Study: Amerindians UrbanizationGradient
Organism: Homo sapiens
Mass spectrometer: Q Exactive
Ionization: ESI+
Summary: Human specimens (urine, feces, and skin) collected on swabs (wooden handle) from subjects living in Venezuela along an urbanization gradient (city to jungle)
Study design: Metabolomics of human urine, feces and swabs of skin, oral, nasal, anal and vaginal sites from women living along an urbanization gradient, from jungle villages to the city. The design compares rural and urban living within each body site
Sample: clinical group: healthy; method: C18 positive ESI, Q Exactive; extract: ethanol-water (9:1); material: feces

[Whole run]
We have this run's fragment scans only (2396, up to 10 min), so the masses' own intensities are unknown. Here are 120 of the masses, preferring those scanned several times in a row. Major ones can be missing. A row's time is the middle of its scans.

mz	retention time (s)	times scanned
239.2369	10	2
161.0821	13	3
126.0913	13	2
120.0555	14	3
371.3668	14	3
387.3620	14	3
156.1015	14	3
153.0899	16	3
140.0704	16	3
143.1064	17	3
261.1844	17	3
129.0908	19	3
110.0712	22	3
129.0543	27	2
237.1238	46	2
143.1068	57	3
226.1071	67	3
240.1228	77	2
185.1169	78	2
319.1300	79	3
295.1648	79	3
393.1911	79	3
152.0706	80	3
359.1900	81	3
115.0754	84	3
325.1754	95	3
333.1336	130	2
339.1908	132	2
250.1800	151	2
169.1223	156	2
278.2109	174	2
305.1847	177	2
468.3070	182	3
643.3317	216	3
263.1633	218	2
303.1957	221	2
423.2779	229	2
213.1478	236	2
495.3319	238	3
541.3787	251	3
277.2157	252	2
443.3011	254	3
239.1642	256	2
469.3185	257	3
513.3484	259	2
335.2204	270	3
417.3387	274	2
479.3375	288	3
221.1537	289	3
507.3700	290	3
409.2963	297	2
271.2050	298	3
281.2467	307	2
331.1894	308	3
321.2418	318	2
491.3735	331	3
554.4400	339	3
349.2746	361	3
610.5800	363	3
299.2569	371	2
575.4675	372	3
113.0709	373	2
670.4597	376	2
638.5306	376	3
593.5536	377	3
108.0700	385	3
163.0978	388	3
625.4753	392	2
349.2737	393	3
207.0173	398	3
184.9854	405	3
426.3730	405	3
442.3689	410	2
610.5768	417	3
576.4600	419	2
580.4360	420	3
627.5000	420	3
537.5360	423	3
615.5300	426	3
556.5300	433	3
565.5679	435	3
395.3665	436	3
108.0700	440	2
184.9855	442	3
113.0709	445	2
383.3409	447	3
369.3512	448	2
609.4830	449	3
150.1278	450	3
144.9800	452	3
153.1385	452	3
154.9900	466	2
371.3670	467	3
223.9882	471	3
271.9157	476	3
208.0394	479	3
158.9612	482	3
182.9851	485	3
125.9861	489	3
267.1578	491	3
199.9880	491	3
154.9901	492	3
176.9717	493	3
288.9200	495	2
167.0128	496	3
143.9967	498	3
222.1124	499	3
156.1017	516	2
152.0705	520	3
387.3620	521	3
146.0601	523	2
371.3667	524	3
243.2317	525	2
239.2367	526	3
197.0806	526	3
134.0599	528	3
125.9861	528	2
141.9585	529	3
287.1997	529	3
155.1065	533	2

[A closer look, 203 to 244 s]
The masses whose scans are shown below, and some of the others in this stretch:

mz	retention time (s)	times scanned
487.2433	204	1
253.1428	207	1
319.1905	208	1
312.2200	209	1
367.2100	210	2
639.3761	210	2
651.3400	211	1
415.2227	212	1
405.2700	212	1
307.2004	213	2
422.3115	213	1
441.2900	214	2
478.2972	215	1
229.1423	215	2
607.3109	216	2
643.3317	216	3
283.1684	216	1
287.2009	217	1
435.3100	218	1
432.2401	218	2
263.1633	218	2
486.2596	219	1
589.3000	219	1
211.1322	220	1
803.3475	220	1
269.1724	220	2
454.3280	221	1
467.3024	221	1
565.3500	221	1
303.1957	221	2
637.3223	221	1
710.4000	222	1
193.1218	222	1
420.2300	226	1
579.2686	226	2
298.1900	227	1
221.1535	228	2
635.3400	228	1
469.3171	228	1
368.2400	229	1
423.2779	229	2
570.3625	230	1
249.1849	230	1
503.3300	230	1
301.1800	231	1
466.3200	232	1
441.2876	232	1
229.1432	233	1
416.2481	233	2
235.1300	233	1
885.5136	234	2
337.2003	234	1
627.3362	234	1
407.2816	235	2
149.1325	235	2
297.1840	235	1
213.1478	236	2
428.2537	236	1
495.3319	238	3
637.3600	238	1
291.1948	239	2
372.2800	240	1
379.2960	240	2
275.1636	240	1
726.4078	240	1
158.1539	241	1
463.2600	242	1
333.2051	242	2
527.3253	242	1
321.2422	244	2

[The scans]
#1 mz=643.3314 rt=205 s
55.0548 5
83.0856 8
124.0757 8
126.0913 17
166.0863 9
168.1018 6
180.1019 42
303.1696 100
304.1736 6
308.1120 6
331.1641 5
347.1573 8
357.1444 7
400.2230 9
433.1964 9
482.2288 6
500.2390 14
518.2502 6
Likely formula C33H46N4O9 ([M+H]+, ion C33H47N4O9+). Estimated probability 0.81.
Peak assignments: 55.0548 = C4H7+; 83.0856 = C6H11+; 124.0757 = C7H10NO+; 126.0913 = C7H12NO+; 166.0863 = C9H12NO2+; 168.1018 = C9H14NO2+; 180.1019 = C10H14NO2+; 303.1696 = C17H23N2O3+; 308.1120 = C15H18NO6+; 331.1641 = C18H23N2O4+; 347.1573 = C13H23N4O7+; 357.1444 = C19H21N2O5+; 400.2230 = C22H30N3O4+; 482.2288 = C26H32N3O6+; 500.2390 = C26H34N3O7+

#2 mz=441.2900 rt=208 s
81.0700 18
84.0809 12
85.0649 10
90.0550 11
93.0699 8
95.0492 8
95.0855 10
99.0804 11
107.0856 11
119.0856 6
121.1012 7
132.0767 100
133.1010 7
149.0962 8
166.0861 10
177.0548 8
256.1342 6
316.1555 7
Small ions: 133.1010 C10H13+, 119.0856 C9H11+, 107.0856 C8H11+, 95.0855 C7H11+, 93.0699 C7H9+, 90.0550 C3H8NO2+, 84.0809 C5H10N+, 81.0700 C6H9+.

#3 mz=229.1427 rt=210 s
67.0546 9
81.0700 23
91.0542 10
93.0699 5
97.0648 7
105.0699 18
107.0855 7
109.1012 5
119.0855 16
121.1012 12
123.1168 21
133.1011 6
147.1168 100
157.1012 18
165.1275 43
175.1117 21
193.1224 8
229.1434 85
Lipid FA 12:2;O2 (C12H20O4, [M+H]+), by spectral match. Compound class: fatty acid.
Peak assignments: 67.0546 = C5H7+; 81.0700 = C6H9+; 91.0542 = C7H7+; 93.0699 = C7H9+; 97.0648 = C6H9O+; 105.0699 = C8H9+; 107.0855 = C8H11+; 109.1012 = C8H13+; 119.0855 = C9H11+; 123.1168 = C9H15+; 133.1011 = C10H13+; 147.1168 = C11H15+; 157.1012 = C12H13+; 165.1275 = C11H17O+ (CH2O2 + H2O lost); 175.1117 = C12H15O+ (3 H2O lost); 193.1224 = C12H17O2+ (2 H2O lost); 229.1434 = C12H21O4+ precursor

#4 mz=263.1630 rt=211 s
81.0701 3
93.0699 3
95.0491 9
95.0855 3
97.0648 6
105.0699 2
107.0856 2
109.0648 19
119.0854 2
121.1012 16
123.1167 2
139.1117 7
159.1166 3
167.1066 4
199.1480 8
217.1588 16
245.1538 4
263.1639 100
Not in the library, but it fragments like 1-Naphthalenecarboxylic acid, 5-[2-(3-furanyl)ethyl]decahydro-1,4a-dimethyl-6-methylene-, (1S,4aS,5R)- (C=C1CCC2C(C)(C(=O)O)CCCC2(C)C1CCc1ccoc1) offset by -54.0470 = -C4H6. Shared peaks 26, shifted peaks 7. Ion C16H23O3+, neutral C16H22O3. The formula is firmer than the structure.
Peak assignments: 81.0701 = C6H9+; 93.0699 = C7H9+; 95.0491 = C6H7O+; 95.0855 = C7H11+; 105.0699 = C8H9+; 107.0856 = C8H11+; 109.0648 = C7H9O+; 119.0854 = C9H11+; 123.1167 = C9H15+; 139.1117 = C9H15O+; 159.1166 = C12H15+; 167.1066 = C10H15O2+ (C6H8O lost); 199.1480 = C15H19+ (CH2O2 + H2O lost); 217.1588 = C15H21O+ (CH2O2 lost); 245.1538 = C16H21O2+ (H2O lost); 263.1639 = C16H23O3+ precursor

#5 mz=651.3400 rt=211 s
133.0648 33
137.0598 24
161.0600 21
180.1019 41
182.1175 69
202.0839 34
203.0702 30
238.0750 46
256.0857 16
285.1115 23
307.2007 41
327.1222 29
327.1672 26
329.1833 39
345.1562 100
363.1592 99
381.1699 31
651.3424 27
Unassigned.

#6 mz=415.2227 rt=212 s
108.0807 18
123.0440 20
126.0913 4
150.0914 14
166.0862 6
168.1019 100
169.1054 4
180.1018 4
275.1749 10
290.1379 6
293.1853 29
Ion formula C23H31N2O5+; adduct and structure open. Estimated probability 0.93.
Peak assignments: 108.0807 = C7H10N+; 123.0440 = C7H7O2+; 126.0913 = C7H12NO+; 150.0914 = C9H12NO+; 166.0862 = C9H12NO2+; 168.1019 = C9H14NO2+; 275.1749 = C16H23N2O2+; 290.1379 = C16H20NO4+; 293.1853 = C16H25N2O3+

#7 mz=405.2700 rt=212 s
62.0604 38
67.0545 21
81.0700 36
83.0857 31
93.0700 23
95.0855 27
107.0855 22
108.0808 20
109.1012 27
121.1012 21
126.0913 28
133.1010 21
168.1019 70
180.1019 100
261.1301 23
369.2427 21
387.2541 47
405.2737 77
Small ions: 133.1010 C10H13+, 109.1012 C8H13+, 108.0808 C7H10N+, 107.0855 C8H11+, 95.0855 C7H11+, 93.0700 C7H9+, 83.0857 C6H11+, 81.0700 C6H9+, 67.0545 C5H7+, 62.0604 C2H8NO+.

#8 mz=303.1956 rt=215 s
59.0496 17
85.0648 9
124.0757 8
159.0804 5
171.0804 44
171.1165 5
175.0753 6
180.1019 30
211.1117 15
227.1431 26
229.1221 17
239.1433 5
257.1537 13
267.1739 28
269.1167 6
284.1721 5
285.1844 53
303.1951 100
Likely formula C19H26O3 ([M+H]+, ion C19H27O3+). Estimated probability 0.75.
Peak assignments: 59.0496 = C3H7O+; 85.0648 = C5H9O+; 159.0804 = C11H11O+; 171.0804 = C12H11O+; 171.1165 = C13H15+; 175.0753 = C11H11O2+; 227.1431 = C16H19O+ (C3H8O2 lost); 229.1221 = C15H17O2+ (C4H10O lost); 239.1433 = C17H19O+; 257.1537 = C17H21O2+ (C2H6O lost); 267.1739 = C19H23O+ (2 H2O lost); 285.1844 = C19H25O2+ (H2O lost); 303.1951 = C19H27O3+ precursor
Possible structures for C19H26O3 [M+H]+ (probability): 13% 18-Nor-4,15-dihydroxyabieta-8,11,13-trien-7-one, CC(C)(O)c1ccc2c(c1)C(=O)CC1C(C)(O)CCCC21C; 87% not listed

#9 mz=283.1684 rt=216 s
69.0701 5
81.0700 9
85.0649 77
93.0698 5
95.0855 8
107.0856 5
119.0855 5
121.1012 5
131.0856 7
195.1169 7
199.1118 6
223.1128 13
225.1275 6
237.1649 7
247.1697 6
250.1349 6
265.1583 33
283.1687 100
Ion formula C19H23O2+; adduct and structure open. Estimated probability 0.99.
Peak assignments: 69.0701 = C5H9+; 81.0700 = C6H9+; 85.0649 = C5H9O+; 93.0698 = C7H9+; 95.0855 = C7H11+; 107.0856 = C8H11+; 119.0855 = C9H11+; 131.0856 = C10H11+; 195.1169 = C15H15+ (C4H8O2 lost); 199.1118 = C14H15O+ (C5H8O lost); 223.1128 = C16H15O+ (C3H8O lost); 225.1275 = C16H17O+ (C3H6O lost); 237.1649 = C18H21+ (CH2O2 lost); 265.1583 = C19H21O+ (H2O lost); 283.1687 = C19H23O2+ precursor

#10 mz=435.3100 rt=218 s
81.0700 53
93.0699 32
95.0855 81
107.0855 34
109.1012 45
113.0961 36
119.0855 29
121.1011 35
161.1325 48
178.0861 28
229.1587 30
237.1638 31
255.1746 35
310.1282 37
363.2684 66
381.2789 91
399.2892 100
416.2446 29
Ion formula C26H43O5+; adduct and structure open. Estimated probability 0.95. Class: Steroids and steroid derivatives.
Peak assignments: 81.0700 = C6H9+; 93.0699 = C7H9+; 95.0855 = C7H11+; 107.0855 = C8H11+; 109.1012 = C8H13+; 113.0961 = C7H13O+; 119.0855 = C9H11+; 161.1325 = C12H17+; 229.1587 = C16H21O+; 237.1638 = C18H21+; 363.2684 = C26H35O+; 381.2789 = C26H37O2+ (3 H2O lost); 399.2892 = C26H39O3+ (2 H2O lost)

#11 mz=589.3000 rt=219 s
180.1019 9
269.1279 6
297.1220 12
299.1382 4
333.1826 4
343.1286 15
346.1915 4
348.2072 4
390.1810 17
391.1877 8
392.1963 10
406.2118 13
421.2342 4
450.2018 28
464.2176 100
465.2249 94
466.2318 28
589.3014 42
Likely formula C33H40N4O6 ([M+H]+, ion C33H41N4O6+). Estimated probability 0.95. Class: Tetrapyrroles and derivatives.
Peak assignments: 180.1019 = C10H14NO2+; 269.1279 = C16H17N2O2+; 297.1220 = C17H17N2O3+; 299.1382 = C17H19N2O3+; 343.1286 = C18H19N2O5+; 348.2072 = C22H26N3O+; 390.1810 = C23H24N3O3+; 392.1963 = C23H26N3O3+; 406.2118 = C24H28N3O3+; 450.2018 = C25H28N3O5+; 464.2176 = C26H30N3O5+; 465.2249 = C28H33O6+; 466.2318 = C26H32N3O5+; 589.3014 = C33H41N4O6+ precursor
Possible structures for C33H40N4O6 [M+H]+ (probability): 14% CCC1=C(C)C(=CC2=NC(=Cc3[nH]c(CC4NC(=O)C(C)=C4CC)c(C)c3CCC(=O)O)C(CCC(=O)O)=C2C)NC1=O (in silico); 86% not listed

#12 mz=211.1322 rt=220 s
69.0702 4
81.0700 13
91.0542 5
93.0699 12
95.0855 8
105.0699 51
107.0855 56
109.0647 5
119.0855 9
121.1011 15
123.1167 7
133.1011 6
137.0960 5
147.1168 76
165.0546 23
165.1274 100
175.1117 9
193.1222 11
Comes out with scan 3, and together they fit one molecule, C12H20O4, as [M+H]+ there and [M+H-H2O]+ here. The ion is then C12H19O3+.
Peak assignments: 69.0702 = C5H9+; 81.0700 = C6H9+; 93.0699 = C7H9+; 95.0855 = C7H11+; 105.0699 = C8H9+; 107.0855 = C8H11+; 109.0647 = C7H9O+; 119.0855 = C9H11+ (C3H8O3 lost); 123.1167 = C9H15+ (C3H4O3 lost); 133.1011 = C10H13+ (C2H6O3 lost); 147.1168 = C11H15+ (CH2O2 + H2O lost); 165.1274 = C11H17O+ (CH2O2 lost); 175.1117 = C12H15O+ (2 H2O lost); 193.1222 = C12H17O2+ (H2O lost)

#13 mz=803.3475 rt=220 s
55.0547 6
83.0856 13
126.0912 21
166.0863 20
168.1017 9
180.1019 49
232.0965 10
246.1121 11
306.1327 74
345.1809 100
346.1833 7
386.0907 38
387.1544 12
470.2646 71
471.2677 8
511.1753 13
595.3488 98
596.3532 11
Small ions: 83.0856 C6H11+, 55.0547 C4H7+.

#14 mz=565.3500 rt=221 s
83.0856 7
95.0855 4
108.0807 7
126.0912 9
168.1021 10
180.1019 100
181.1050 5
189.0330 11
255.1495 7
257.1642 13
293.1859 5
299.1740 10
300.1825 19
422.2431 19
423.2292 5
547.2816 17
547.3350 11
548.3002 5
Small ions: 108.0807 C7H10N+, 83.0856 C6H11+.

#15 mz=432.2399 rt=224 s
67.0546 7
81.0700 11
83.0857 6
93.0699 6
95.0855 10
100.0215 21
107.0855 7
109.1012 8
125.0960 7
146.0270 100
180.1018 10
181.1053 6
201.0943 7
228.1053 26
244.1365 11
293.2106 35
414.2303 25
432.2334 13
Likely formula C21H37NO6S ([M+H]+, ion C21H38NO6S+). Estimated probability 0.90.
Peak assignments: 67.0546 = C5H7+; 81.0700 = C6H9+; 83.0857 = C6H11+; 93.0699 = C7H9+; 95.0855 = C7H11+; 100.0215 = C4H6NS+; 107.0855 = C8H11+; 109.1012 = C8H13+; 125.0960 = C8H13O+; 146.0270 = C5H8NO2S+; 180.1018 = C10H14NO2+; 181.1053 = C11H17S+; 201.0943 = C10H17O2S+; 228.1053 = C11H18NO2S+; 244.1365 = C12H22NO2S+; 293.2106 = C18H29O3+; 414.2303 = C21H36NO5S+ (H2O lost)

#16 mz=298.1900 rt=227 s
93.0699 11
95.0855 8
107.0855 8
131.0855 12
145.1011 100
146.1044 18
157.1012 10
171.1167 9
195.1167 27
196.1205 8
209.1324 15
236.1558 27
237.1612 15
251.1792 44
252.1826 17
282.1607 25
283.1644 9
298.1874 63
Small ions: 171.1167 C13H15+, 157.1012 C12H13+, 145.1011 C11H13+, 131.0855 C10H11+, 107.0855 C8H11+, 95.0855 C7H11+, 93.0699 C7H9+.

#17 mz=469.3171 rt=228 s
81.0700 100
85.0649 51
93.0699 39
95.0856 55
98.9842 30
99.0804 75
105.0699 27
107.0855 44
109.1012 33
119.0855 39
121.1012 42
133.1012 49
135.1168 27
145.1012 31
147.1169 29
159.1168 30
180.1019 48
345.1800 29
Formula only (level 4): C26H44O7, [M+H]+.
Peak assignments: 81.0700 = C6H9+; 85.0649 = C5H9O+; 93.0699 = C7H9+; 95.0856 = C7H11+; 99.0804 = C6H11O+; 105.0699 = C8H9+; 107.0855 = C8H11+; 109.1012 = C8H13+; 119.0855 = C9H11+; 133.1012 = C10H13+; 135.1168 = C10H15+; 145.1012 = C11H13+; 147.1169 = C11H15+; 159.1168 = C12H15+

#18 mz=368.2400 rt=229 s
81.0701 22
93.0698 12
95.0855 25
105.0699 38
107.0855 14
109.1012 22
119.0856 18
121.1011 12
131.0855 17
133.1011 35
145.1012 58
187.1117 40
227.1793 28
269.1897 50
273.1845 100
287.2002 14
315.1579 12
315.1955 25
Likely formula C20H30O5 ([M+NH4]+, ion C20H34NO5+). Estimated probability 0.96.
Peak assignments: 81.0701 = C6H9+; 93.0698 = C7H9+; 95.0855 = C7H11+; 105.0699 = C8H9+; 107.0855 = C8H11+; 109.1012 = C8H13+; 119.0856 = C9H11+; 131.0855 = C10H11+; 133.1011 = C10H13+; 145.1012 = C11H13+; 187.1117 = C13H15O+; 227.1793 = C17H23+; 269.1897 = C19H25O+; 273.1845 = C18H25O2+; 287.2002 = C19H27O2+; 315.1955 = C20H27O3+ (2 H2O + NH3 lost)

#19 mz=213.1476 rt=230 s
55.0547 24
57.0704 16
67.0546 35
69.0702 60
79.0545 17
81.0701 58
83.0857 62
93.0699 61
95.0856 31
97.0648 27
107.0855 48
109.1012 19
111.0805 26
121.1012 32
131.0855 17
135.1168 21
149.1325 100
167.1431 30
[M+H-H2O]+ of Dodecanedioic acid (C12H22O4); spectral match. C(CCCCCCC(=O)O)CCCC(=O)O Shorthand FA 12:1;O2. Branching and double-bond position are not determined by this spectrum. Compound class: Fatty Acyls.
Peak assignments: 55.0547 = C4H7+; 57.0704 = C4H9+; 67.0546 = C5H7+; 69.0702 = C5H9+; 79.0545 = C6H7+; 81.0701 = C6H9+; 83.0857 = C6H11+; 93.0699 = C7H9+; 95.0856 = C7H11+; 97.0648 = C6H9O+; 107.0855 = C8H11+; 109.1012 = C8H13+; 111.0805 = C7H11O+; 131.0855 = C10H11+; 135.1168 = C10H15+ (C2H6O3 lost); 149.1325 = C11H17+ (CH2O2 + H2O lost); 167.1431 = C11H19O+ (CH2O2 lost)

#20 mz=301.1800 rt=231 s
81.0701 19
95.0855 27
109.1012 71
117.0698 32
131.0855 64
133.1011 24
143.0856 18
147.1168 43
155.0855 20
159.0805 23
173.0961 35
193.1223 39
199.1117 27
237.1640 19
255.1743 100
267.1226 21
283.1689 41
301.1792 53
[M+H]+ of C19H24O3; a weak lead is Angustanoic acid G, CC(=O)c1ccc2c(c1)CCC1C(C)(C(=O)O)CCCC21C or something close to it. Estimated probability 0.51. Class: Prenol lipids.
Peak assignments: 81.0701 = C6H9+; 95.0855 = C7H11+; 109.1012 = C8H13+; 117.0698 = C9H9+; 131.0855 = C10H11+; 133.1011 = C10H13+; 143.0856 = C11H11+; 147.1168 = C11H15+; 155.0855 = C12H11+; 159.0805 = C11H11O+; 173.0961 = C12H13O+; 193.1223 = C12H17O2+; 199.1117 = C14H15O+; 237.1640 = C18H21+ (CH2O2 + H2O lost); 255.1743 = C18H23O+ (CH2O2 lost); 283.1689 = C19H23O2+ (H2O lost); 301.1792 = C19H25O3+ precursor
Possible structures for C19H24O3 [M+H]+ (probability): 29% Angustanoic acid G, CC(=O)c1ccc2c(c1)CCC1C(C)(C(=O)O)CCCC21C; 71% not listed

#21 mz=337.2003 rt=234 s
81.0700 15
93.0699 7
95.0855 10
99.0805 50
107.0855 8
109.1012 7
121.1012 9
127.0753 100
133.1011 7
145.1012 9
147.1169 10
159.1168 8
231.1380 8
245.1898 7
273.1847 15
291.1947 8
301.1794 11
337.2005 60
Tentative composition C19H29O5+. Estimated probability 0.81.
Peak assignments: 81.0700 = C6H9+; 93.0699 = C7H9+; 95.0855 = C7H11+; 99.0805 = C6H11O+; 107.0855 = C8H11+; 109.1012 = C8H13+; 127.0753 = C7H11O2+; 133.1011 = C10H13+; 145.1012 = C11H13+; 147.1169 = C11H15+; 159.1168 = C12H15+; 231.1380 = C15H19O2+; 245.1898 = C17H25O+ (C2H4O4 lost); 273.1847 = C18H25O2+ (CH2O2 + H2O lost); 291.1947 = C18H27O3+ (CH2O2 lost); 301.1794 = C19H25O3+ (2 H2O lost); 337.2005 = C19H29O5+ precursor

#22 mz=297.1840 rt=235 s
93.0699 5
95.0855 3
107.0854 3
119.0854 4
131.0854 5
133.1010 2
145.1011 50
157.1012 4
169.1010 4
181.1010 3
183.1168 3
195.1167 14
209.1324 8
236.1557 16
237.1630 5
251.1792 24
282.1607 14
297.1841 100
Ion formula C20H25O2+; adduct and structure open. Estimated probability 1.00. Class: Prenol lipids.
Peak assignments: 93.0699 = C7H9+; 95.0855 = C7H11+; 107.0854 = C8H11+; 119.0854 = C9H11+; 131.0854 = C10H11+; 133.1010 = C10H13+; 145.1011 = C11H13+; 157.1012 = C12H13+; 169.1010 = C13H13+; 181.1010 = C14H13+; 183.1168 = C14H15+; 195.1167 = C15H15+; 209.1324 = C16H17+ (C4H8O2 lost); 236.1557 = C18H20+•; 237.1630 = C18H21+ (C2H4O2 lost); 251.1792 = C19H23+ (CH2O2 lost); 282.1607 = C19H22O2+•; 297.1841 = C20H25O2+ precursor

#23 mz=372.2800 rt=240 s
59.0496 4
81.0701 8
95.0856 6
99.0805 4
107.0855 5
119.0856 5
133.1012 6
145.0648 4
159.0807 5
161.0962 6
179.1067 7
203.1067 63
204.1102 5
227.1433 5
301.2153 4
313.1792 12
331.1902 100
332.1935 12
Small ions: 133.1012 C10H13+, 107.0855 C8H11+, 95.0856 C7H11+, 81.0701 C6H9+.

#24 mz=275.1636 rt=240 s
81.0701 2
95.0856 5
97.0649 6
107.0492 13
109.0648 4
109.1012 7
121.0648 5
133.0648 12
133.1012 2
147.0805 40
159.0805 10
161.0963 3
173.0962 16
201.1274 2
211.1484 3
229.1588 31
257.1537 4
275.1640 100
Tentatively Podocarpic acid, CC1(C(=O)O)CCCC2(C)c3cc(O)ccc3CCC12 (C17H22O3, [M+H]+). Estimated probability 0.62. Class: Prenol lipids.
Peak assignments: 81.0701 = C6H9+; 95.0856 = C7H11+; 97.0649 = C6H9O+; 107.0492 = C7H7O+; 109.0648 = C7H9O+; 109.1012 = C8H13+; 121.0648 = C8H9O+; 133.0648 = C9H9O+; 133.1012 = C10H13+; 147.0805 = C10H11O+; 159.0805 = C11H11O+; 161.0963 = C11H13O+; 173.0962 = C12H13O+; 201.1274 = C14H17O+ (C3H6O2 lost); 211.1484 = C16H19+ (CH2O2 + H2O lost); 229.1588 = C16H21O+ (CH2O2 lost); 257.1537 = C17H21O2+ (H2O lost); 275.1640 = C17H23O3+ precursor
Possible structures for C17H22O3 [M+H]+ (probability): 62% Podocarpic acid, CC1(C(=O)O)CCCC2(C)c3cc(O)ccc3CCC12; 9% 13-Hydroxy-8,11,13-podocarpatrien-18-oic acid, CC1(C(=O)O)CCCC2(C)c3ccc(O)cc3CCC12; 7% CC12CCC(=O)C=C1CCC1C2=CCCC1(C)C(=O)O; 22% not listed

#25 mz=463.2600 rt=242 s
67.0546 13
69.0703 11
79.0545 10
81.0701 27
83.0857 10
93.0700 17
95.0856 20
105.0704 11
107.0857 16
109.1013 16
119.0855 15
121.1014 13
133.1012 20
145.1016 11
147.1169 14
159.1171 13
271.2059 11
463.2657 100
Tentative formulas, best first: C26H40O5P+, score 0.16. Small ions: 159.1171 C12H15+, 147.1169 C11H15+, 145.1016 C11H13+, 133.1012 C10H13+, 119.0855 C9H11+, 109.1013 C8H13+, 107.0857 C8H11+, 105.0704 C8H9+, 95.0856 C7H11+, 93.0700 C7H9+, 83.0857 C6H11+, 81.0701 C6H9+, 79.0545 C6H7+, 69.0703 C5H9+, 67.0546 C5H7+.

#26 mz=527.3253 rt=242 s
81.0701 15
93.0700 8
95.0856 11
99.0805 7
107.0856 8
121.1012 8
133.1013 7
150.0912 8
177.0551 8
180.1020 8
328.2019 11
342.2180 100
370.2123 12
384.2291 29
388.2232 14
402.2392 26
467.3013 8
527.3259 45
Small ions: 133.1013 C10H13+, 107.0856 C8H11+, 95.0856 C7H11+, 93.0700 C7H9+, 81.0701 C6H9+.

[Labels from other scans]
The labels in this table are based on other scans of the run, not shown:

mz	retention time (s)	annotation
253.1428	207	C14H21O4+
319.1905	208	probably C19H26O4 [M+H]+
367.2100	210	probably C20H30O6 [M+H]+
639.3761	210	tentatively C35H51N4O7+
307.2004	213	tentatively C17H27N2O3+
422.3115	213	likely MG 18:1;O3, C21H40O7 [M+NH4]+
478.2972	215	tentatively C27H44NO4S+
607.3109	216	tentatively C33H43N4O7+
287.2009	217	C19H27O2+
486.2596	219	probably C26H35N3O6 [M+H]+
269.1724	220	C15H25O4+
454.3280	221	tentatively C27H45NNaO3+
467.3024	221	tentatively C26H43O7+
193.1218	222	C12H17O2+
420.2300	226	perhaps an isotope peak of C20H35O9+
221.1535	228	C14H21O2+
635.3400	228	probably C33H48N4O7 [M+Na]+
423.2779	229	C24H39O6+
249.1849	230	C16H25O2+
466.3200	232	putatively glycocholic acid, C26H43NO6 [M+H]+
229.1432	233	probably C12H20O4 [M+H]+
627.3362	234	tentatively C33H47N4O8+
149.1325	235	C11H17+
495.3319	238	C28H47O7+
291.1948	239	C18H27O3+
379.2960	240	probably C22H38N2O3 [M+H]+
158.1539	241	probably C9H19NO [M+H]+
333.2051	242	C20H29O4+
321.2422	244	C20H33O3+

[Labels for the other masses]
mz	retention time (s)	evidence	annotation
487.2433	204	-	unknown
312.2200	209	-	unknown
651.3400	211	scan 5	unknown
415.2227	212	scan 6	C23H31N2O5+
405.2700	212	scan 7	unknown
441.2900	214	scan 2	unknown
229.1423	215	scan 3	putatively FA 12:2;O2, C12H20O4 [M+H]+
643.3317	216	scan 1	probably C33H46N4O9 [M+H]+
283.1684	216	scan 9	C19H23O2+
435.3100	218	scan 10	C26H43O5+
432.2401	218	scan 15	probably C21H37NO6S [M+H]+
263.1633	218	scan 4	C16H23O3+
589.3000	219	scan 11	probably C33H40N4O6 [M+H]+
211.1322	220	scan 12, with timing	probably [M+H-H2O]+ of the molecule that gives 229.1423 (putatively FA 12:2;O2)
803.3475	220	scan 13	unknown
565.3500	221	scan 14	unknown
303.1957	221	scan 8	probably C19H26O3 [M+H]+
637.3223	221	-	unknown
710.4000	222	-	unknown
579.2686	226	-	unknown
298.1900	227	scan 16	unknown
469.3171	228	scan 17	probably C26H44O7 [M+H]+
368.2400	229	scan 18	probably C20H30O5 [M+NH4]+
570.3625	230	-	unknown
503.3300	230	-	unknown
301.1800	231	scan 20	tentatively Angustanoic acid G or an isomer, C19H24O3 [M+H]+
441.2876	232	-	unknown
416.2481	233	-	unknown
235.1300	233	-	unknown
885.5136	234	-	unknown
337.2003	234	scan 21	tentatively C19H29O5+
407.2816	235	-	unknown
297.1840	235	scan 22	C20H25O2+
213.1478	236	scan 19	putatively Dodecanedioic acid or an isomer, C12H22O4 [M+H-H2O]+
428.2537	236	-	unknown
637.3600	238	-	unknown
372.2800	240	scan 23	unknown
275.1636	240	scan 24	tentatively Podocarpic acid, C17H22O3 [M+H]+
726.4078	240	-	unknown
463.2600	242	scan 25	unknown
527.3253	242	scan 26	unknown

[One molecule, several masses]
- At 215 s, 2 masses probably come from one molecule, putatively FA 12:2;O2 (C12H20O4): 229.1423 [M+H]+ and 211.1322 [M+H-H2O]+.